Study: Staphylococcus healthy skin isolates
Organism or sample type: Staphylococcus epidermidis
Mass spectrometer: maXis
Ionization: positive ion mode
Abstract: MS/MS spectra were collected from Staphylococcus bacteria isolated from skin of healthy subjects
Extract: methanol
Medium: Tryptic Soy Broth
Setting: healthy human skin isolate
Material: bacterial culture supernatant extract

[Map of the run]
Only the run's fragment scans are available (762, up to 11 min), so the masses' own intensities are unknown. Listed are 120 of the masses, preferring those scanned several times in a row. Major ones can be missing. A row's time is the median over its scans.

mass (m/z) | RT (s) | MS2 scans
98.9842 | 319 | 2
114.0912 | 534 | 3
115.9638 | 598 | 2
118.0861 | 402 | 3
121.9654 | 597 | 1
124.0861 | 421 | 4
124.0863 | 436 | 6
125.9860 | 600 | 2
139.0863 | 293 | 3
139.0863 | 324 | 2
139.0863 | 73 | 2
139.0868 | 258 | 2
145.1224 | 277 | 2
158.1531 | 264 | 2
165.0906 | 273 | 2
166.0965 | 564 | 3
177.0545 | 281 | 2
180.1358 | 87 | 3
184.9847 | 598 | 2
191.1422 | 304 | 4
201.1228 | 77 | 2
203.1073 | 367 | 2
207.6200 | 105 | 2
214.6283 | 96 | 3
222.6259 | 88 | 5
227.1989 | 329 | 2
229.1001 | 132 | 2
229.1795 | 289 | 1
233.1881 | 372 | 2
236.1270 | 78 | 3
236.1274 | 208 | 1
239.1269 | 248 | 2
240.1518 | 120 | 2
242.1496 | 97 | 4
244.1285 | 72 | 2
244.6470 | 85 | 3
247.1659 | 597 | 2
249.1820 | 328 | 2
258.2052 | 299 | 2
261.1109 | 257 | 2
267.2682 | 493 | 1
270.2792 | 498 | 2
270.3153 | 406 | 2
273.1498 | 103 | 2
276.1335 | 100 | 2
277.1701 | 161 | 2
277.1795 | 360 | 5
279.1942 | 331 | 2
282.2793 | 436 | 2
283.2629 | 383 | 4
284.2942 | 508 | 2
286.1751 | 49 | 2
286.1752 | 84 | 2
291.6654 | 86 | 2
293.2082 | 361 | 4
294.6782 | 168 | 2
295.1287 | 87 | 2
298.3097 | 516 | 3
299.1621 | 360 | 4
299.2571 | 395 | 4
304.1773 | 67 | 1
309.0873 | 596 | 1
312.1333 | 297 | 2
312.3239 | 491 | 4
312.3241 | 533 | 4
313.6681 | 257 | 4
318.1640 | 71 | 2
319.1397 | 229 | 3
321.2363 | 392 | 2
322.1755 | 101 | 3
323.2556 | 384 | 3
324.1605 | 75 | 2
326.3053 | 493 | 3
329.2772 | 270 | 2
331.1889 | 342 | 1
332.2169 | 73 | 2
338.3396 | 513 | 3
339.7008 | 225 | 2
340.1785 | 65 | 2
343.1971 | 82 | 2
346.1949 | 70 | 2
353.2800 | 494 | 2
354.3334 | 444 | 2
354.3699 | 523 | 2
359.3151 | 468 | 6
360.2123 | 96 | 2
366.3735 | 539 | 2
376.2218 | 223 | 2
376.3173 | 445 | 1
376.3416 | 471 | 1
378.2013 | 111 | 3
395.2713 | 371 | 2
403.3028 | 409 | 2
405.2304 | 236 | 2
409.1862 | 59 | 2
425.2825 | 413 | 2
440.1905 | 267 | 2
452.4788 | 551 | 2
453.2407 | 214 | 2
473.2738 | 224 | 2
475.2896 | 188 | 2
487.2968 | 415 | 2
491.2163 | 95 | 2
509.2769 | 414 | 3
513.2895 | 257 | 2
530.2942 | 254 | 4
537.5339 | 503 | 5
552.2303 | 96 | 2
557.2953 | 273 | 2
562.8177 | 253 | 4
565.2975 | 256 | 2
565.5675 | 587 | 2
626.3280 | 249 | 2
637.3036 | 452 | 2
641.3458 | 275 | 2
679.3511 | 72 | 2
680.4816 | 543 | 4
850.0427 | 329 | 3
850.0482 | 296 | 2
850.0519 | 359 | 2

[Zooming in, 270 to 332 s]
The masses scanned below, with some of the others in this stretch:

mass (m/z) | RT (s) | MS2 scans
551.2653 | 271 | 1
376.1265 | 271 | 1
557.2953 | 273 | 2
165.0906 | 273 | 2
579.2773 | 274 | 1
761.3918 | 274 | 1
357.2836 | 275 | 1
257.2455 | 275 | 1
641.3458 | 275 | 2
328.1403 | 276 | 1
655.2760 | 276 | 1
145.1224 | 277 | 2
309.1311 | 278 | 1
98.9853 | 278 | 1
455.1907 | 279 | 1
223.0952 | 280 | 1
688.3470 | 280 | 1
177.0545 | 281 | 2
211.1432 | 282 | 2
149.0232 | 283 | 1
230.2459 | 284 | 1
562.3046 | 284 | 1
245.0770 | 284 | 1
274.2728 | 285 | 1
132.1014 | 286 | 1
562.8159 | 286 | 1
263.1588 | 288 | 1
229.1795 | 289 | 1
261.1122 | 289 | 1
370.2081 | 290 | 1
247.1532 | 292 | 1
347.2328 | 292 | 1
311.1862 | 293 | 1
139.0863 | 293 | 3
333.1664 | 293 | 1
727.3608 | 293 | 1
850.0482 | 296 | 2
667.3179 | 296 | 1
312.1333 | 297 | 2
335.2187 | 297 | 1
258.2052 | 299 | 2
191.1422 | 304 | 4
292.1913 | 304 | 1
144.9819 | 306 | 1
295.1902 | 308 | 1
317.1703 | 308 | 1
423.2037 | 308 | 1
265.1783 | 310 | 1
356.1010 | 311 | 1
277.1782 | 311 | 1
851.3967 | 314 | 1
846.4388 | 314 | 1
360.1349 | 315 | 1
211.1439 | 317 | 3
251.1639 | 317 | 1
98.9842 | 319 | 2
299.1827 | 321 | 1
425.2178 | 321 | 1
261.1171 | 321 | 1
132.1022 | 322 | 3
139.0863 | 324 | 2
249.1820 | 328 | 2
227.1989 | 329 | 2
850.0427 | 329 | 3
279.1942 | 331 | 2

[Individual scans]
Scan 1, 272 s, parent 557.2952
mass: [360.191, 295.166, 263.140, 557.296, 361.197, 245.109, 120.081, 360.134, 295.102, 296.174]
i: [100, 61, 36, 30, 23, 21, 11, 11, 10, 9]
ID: C29H41N4O7+; most likely C29H40N4O7 as [M+H]+. No structure assigned.

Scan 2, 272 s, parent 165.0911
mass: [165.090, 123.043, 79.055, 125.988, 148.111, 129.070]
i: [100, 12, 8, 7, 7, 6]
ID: C10H13O2+; most likely C10H12O2 as [M+H]+. No structure assigned.
Ranked candidates for C10H12O2 [M+H]+:
- Propyl benzoate, CCCOC(=O)c1ccccc1: 48%
- Isopropyl benzoate, CC(C)OC(=O)c1ccccc1: 17%
- Dihydrosafrole, CCCc1ccc2c(c1)OCO2: 4%
- none of these: 31%

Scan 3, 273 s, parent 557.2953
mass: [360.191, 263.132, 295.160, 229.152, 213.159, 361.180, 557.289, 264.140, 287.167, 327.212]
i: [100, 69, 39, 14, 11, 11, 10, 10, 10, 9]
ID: C29H41N4O7+; most likely C29H40N4O7 as [M+H]+. No structure assigned. This scan alone may not settle the call.

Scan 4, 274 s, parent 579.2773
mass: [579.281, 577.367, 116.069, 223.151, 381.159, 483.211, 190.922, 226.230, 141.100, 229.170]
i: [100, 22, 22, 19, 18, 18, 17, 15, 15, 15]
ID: Comes out with scan 1, and together they fit one molecule, C29H40N4O7, as [M+H]+ there and [M+Na]+ here. So this ion is probably C29H40N4NaO7+.

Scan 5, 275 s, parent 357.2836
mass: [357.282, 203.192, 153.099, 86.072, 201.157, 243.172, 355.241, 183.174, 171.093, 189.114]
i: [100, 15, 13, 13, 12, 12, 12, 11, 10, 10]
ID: Tentative composition C18H37N4O3+. This scan alone may not settle the call.

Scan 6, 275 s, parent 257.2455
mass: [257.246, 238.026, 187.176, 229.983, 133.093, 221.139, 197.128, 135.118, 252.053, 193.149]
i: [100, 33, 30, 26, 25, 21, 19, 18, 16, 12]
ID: Tentative composition C16H33O2+. This scan alone may not settle the call. Some main peaks are unassigned, so the spectrum may be mixed.

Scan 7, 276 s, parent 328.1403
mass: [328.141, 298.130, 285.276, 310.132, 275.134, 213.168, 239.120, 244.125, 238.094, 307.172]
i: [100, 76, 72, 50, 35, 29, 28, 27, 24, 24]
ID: Mass differences fit H2O to 310.132, CH2O to 298.130. Formula: undetermined. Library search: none.

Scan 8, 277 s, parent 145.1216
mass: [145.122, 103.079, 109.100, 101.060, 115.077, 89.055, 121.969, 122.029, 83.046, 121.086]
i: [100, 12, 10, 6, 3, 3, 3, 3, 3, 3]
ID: Mass differences fit 2 H2O to 109.100. C8H17O2+; most likely C8H16O2 as [M+H]+. No structure assigned.

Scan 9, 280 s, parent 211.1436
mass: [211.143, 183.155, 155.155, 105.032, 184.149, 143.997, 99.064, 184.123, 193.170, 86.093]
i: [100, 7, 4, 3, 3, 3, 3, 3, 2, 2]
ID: Tentative composition C11H19N2O2+.

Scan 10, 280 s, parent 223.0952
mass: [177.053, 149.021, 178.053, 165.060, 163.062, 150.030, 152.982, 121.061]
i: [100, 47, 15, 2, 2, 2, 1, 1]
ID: Mass differences fit C2H6O to 177.053. [M+H]+ of C12H14O4, probably Diethyl phthalate, CCOC(=O)c1ccccc1C(=O)OCC. This scan alone may not settle the call.
Ranked candidates for C12H14O4 [M+H]+:
- Diethyl phthalate, CCOC(=O)c1ccccc1C(=O)OCC: 71%
- 3,3-diethoxy-2-benzofuran-1-one, CCOC1(OCC)OC(=O)c2ccccc21: 5%
- none of these: 24%

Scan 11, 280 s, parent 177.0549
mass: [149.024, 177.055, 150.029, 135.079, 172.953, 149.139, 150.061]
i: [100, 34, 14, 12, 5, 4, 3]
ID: Mass differences fit C2H4 to 149.024. Ion formula C10H9O3+; adduct and structure open. This scan alone may not settle the call.
Ranked candidates for C10H10O4 [M+H-H2O]+:
- Monoethyl phthalate, CCOC(=O)c1ccccc1C(=O)O: 32%
- none of these: 68%

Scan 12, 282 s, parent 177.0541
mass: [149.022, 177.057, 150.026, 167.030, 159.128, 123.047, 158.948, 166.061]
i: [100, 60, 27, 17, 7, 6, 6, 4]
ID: Mass differences fit C2H4 to 149.022. Tentative formulas, best first: C10H9O3+ 0.47. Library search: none.

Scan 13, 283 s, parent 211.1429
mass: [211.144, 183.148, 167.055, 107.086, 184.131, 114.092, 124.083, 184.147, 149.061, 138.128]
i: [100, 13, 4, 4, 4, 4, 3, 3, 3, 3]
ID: Mass differences fit HCN to 184.131, CO to 183.148. [M+H]+ of C11H18N2O2; a weak lead is Cyclo(proline-leucine), CC(C)CC1NC(=O)C2CCCN2C1=O or something close to it. Likely class: Carboxylic acids and derivatives.

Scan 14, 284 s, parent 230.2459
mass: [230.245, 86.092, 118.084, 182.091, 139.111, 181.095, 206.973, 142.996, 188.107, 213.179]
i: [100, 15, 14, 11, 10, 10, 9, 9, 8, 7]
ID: Tentative composition C14H32NO+. This scan alone may not settle the call.

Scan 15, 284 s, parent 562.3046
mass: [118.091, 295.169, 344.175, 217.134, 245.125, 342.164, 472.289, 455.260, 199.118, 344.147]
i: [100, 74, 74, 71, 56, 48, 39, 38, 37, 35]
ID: Formula: undetermined. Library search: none.

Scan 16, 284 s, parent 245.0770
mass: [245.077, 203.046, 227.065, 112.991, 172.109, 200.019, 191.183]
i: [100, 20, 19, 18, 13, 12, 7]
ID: Elutes with scan 10, and the two masses fit one molecule, C12H14O4, as [M+H]+ there and [M+Na]+ here. So this ion is probably C12H14NaO4+.

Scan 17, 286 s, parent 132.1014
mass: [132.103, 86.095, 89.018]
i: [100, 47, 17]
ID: [M+H]+ of C6H13NO2; a weak lead is Leucine, CC(C)CC(N)C(=O)O or something close to it. Likely class: Carboxylic acids and derivatives. This scan alone may not settle the call.

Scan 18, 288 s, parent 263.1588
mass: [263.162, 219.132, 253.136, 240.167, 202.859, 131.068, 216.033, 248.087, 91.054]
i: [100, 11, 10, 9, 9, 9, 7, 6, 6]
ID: Tentative composition C14H24NaO3+. Another ion of the same compound would help confirm this.

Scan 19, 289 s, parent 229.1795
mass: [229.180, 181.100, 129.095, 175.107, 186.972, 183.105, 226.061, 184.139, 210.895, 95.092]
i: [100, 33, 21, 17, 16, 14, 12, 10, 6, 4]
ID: Tentative composition C13H25O3+. This scan alone may not settle the call.

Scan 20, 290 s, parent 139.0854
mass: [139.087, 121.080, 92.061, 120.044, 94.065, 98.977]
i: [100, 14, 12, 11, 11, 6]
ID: Mass differences fit CH3NO to 94.065. Ion formula C7H11N2O+; adduct and structure open. This scan alone may not settle the call.

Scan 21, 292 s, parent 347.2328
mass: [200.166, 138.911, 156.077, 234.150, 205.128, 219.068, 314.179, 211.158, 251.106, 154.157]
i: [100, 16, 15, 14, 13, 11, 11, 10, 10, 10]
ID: Fragments with one fitting formula: 154.157 C10H20N+. Tentative formulas, best first: C20H31N2O3+ 0.16. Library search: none.

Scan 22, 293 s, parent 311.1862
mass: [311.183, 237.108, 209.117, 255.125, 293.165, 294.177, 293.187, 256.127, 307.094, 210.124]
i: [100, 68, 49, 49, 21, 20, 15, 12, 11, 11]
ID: Mass differences fit C4H8 to 255.125. Tentative composition C17H27O5+. This scan alone may not settle the call.

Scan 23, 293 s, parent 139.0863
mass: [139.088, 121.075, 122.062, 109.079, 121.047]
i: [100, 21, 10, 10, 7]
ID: Mass differences fit H2O to 121.075. C7H11N2O+; most likely C7H10N2O as [M+H]+. No structure assigned.
Ranked candidates for C7H10N2O [M+H]+:
- 3-(2-aminoprop-2-enylideneamino)but-3-en-2-one, C=C(N)C=NC(=C)C(C)=O: 15%
- 1-(1,6-dihydropyridazin-4-yl)propan-1-one, CCC(=O)C1=CCNN=C1: 5%
- (2-amino-3-methyl-4-pyridinyl)methanol, Cc1c(CO)ccnc1N: 4%
- (6-amino-4-methyl-3-pyridinyl)methanol, Cc1cc(N)ncc1CO: 4%
- none of these: 72%

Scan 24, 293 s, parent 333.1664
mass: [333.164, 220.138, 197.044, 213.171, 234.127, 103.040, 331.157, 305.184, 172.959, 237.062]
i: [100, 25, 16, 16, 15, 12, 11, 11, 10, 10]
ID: Tentative composition C17H26NaO5+. Another ion of the same compound would help confirm this.

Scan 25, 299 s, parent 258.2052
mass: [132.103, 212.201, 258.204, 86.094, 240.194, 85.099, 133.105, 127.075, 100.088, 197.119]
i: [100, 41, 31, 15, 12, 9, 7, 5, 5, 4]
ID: C14H28NO3+; most likely C14H27NO3 as [M+H]+. No structure assigned. Likely class: Carboxylic acids and derivatives.
Ranked candidates for C14H27NO3 [M+H]+:
- Leu-C8:0, CCCCCCCC(=O)NC(CC(C)C)C(=O)O: 14%
- 3-methyl-2-(octanoylamino)pentanoic acid, CCCCCCCC(=O)NC(C(=O)O)C(C)CC (in silico): 6%
- none of these: 80%

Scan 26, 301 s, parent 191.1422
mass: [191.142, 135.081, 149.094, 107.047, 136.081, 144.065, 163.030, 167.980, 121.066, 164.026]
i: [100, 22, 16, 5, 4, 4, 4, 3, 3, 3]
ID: Mass differences fit C4H8 to 135.081. Ion formula C13H19O+; adduct and structure open. This scan alone may not settle the call.

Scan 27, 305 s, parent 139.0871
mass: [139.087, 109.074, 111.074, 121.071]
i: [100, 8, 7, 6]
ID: Ion formula C7H11N2O+; adduct and structure open. This scan alone may not settle the call.

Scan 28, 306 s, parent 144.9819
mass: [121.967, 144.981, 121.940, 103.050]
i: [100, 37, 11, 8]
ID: Tentative composition C5H2N2NaS+. This scan alone may not settle the call. Some main peaks are unassigned, so the spectrum may be mixed.

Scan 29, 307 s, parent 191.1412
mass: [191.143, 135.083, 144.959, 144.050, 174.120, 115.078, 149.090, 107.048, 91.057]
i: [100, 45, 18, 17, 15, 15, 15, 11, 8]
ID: Ion formula C13H19O+; adduct and structure open. This scan alone may not settle the call.

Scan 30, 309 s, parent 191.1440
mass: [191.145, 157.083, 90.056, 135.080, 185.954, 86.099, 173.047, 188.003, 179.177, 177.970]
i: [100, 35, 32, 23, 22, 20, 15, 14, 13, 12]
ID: Tentative composition C13H19O+. This scan alone may not settle the call. Some main peaks are unassigned, so the spectrum may be mixed.

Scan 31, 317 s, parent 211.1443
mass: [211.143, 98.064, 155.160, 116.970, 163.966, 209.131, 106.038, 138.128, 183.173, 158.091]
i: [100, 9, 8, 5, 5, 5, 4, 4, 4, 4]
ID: Tentative composition C11H19N2O2+. This scan alone may not settle the call.

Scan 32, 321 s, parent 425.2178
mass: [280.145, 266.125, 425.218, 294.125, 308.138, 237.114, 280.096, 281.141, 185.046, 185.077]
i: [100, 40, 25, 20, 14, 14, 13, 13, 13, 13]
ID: Tentative formulas, best first: C23H29N4O4+ 0.13. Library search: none.

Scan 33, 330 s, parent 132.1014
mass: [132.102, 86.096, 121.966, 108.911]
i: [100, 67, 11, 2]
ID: C6H14NO2+; most likely C6H13NO2 as [M+H]+. No structure assigned. Likely class: Carboxylic acids and derivatives.

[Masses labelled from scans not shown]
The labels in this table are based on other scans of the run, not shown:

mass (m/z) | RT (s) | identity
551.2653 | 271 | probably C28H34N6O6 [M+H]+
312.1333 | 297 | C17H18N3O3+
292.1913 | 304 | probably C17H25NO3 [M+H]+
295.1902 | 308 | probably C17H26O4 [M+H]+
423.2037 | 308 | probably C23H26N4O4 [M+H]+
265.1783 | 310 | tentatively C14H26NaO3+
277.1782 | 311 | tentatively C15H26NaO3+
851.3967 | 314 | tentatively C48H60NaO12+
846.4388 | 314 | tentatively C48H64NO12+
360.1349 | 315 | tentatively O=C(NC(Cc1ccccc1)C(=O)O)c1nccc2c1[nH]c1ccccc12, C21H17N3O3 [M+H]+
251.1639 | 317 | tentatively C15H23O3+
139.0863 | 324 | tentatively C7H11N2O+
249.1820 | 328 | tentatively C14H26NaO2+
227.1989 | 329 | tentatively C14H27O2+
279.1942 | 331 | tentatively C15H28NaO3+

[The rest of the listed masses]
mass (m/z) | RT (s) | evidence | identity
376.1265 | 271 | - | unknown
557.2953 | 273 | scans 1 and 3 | probably C29H40N4O7 [M+H]+
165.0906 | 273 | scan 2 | probably C10H12O2 [M+H]+
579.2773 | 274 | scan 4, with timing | probably [M+Na]+ of the molecule that gives 557.2953 (C29H40N4O7)
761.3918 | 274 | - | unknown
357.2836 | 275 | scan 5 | tentatively C18H37N4O3+
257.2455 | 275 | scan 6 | tentatively C16H33O2+ (the spectrum may be mixed)
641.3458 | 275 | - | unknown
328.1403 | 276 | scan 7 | unknown
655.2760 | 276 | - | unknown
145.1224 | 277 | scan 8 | probably C8H16O2 [M+H]+
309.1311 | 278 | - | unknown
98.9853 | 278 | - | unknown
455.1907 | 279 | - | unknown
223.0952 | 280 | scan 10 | likely Diethyl phthalate, C12H14O4 [M+H]+, usually a lab contaminant
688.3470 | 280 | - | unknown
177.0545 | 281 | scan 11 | probably C10H9O3+
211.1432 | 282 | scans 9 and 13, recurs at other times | tentatively Cyclo(proline-leucine) or an isomer, C11H18N2O2 [M+H]+ (perhaps background, or a peak's tail)
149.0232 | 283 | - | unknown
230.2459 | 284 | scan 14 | tentatively C14H32NO+
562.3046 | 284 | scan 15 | unknown
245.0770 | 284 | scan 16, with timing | probably [M+Na]+ of the molecule that gives 223.0952 (likely Diethyl phthalate), usually a lab contaminant
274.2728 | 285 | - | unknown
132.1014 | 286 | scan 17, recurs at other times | tentatively Leucine or an isomer, C6H13NO2 [M+H]+ (perhaps background, or a peak's tail)
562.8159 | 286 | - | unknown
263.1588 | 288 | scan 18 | tentatively C14H24NaO3+
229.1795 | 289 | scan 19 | tentatively C13H25O3+
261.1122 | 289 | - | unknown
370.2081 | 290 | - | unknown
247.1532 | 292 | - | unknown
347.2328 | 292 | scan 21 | unknown
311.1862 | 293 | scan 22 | tentatively C17H27O5+
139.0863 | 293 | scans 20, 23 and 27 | probably C7H10N2O [M+H]+
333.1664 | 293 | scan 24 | tentatively C17H26NaO5+
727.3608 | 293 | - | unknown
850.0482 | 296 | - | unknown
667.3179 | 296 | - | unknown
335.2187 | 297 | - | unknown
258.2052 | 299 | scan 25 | probably C14H27NO3 [M+H]+
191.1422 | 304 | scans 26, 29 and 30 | probably C13H19O+
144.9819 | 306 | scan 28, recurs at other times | tentatively C5H2N2NaS+ (the spectrum may be mixed) (perhaps background, or a peak's tail)
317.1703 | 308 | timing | probably [M+Na]+ of the molecule that gives 295.1902 (C17H26O4)
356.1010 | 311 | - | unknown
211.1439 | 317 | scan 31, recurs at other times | tentatively C11H19N2O2+ (perhaps background, or a peak's tail)
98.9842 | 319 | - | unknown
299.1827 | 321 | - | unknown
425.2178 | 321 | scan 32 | unknown
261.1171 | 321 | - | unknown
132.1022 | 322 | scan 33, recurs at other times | probably C6H13NO2 [M+H]+ (perhaps background, or a peak's tail)
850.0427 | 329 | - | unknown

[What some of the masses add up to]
- At 273 s, 2 masses probably come from one molecule, C29H40N4O7: 557.2953 [M+H]+ and 579.2773 [M+Na]+.
- At 280 s, 2 masses probably come from one molecule, likely Diethyl phthalate (C12H14O4), usually a lab contaminant: 223.0952 [M+H]+ and 245.0770 [M+Na]+.
- At 308 s, 2 masses probably come from one molecule, C17H26O4: 295.1902 [M+H]+ and 317.1703 [M+Na]+.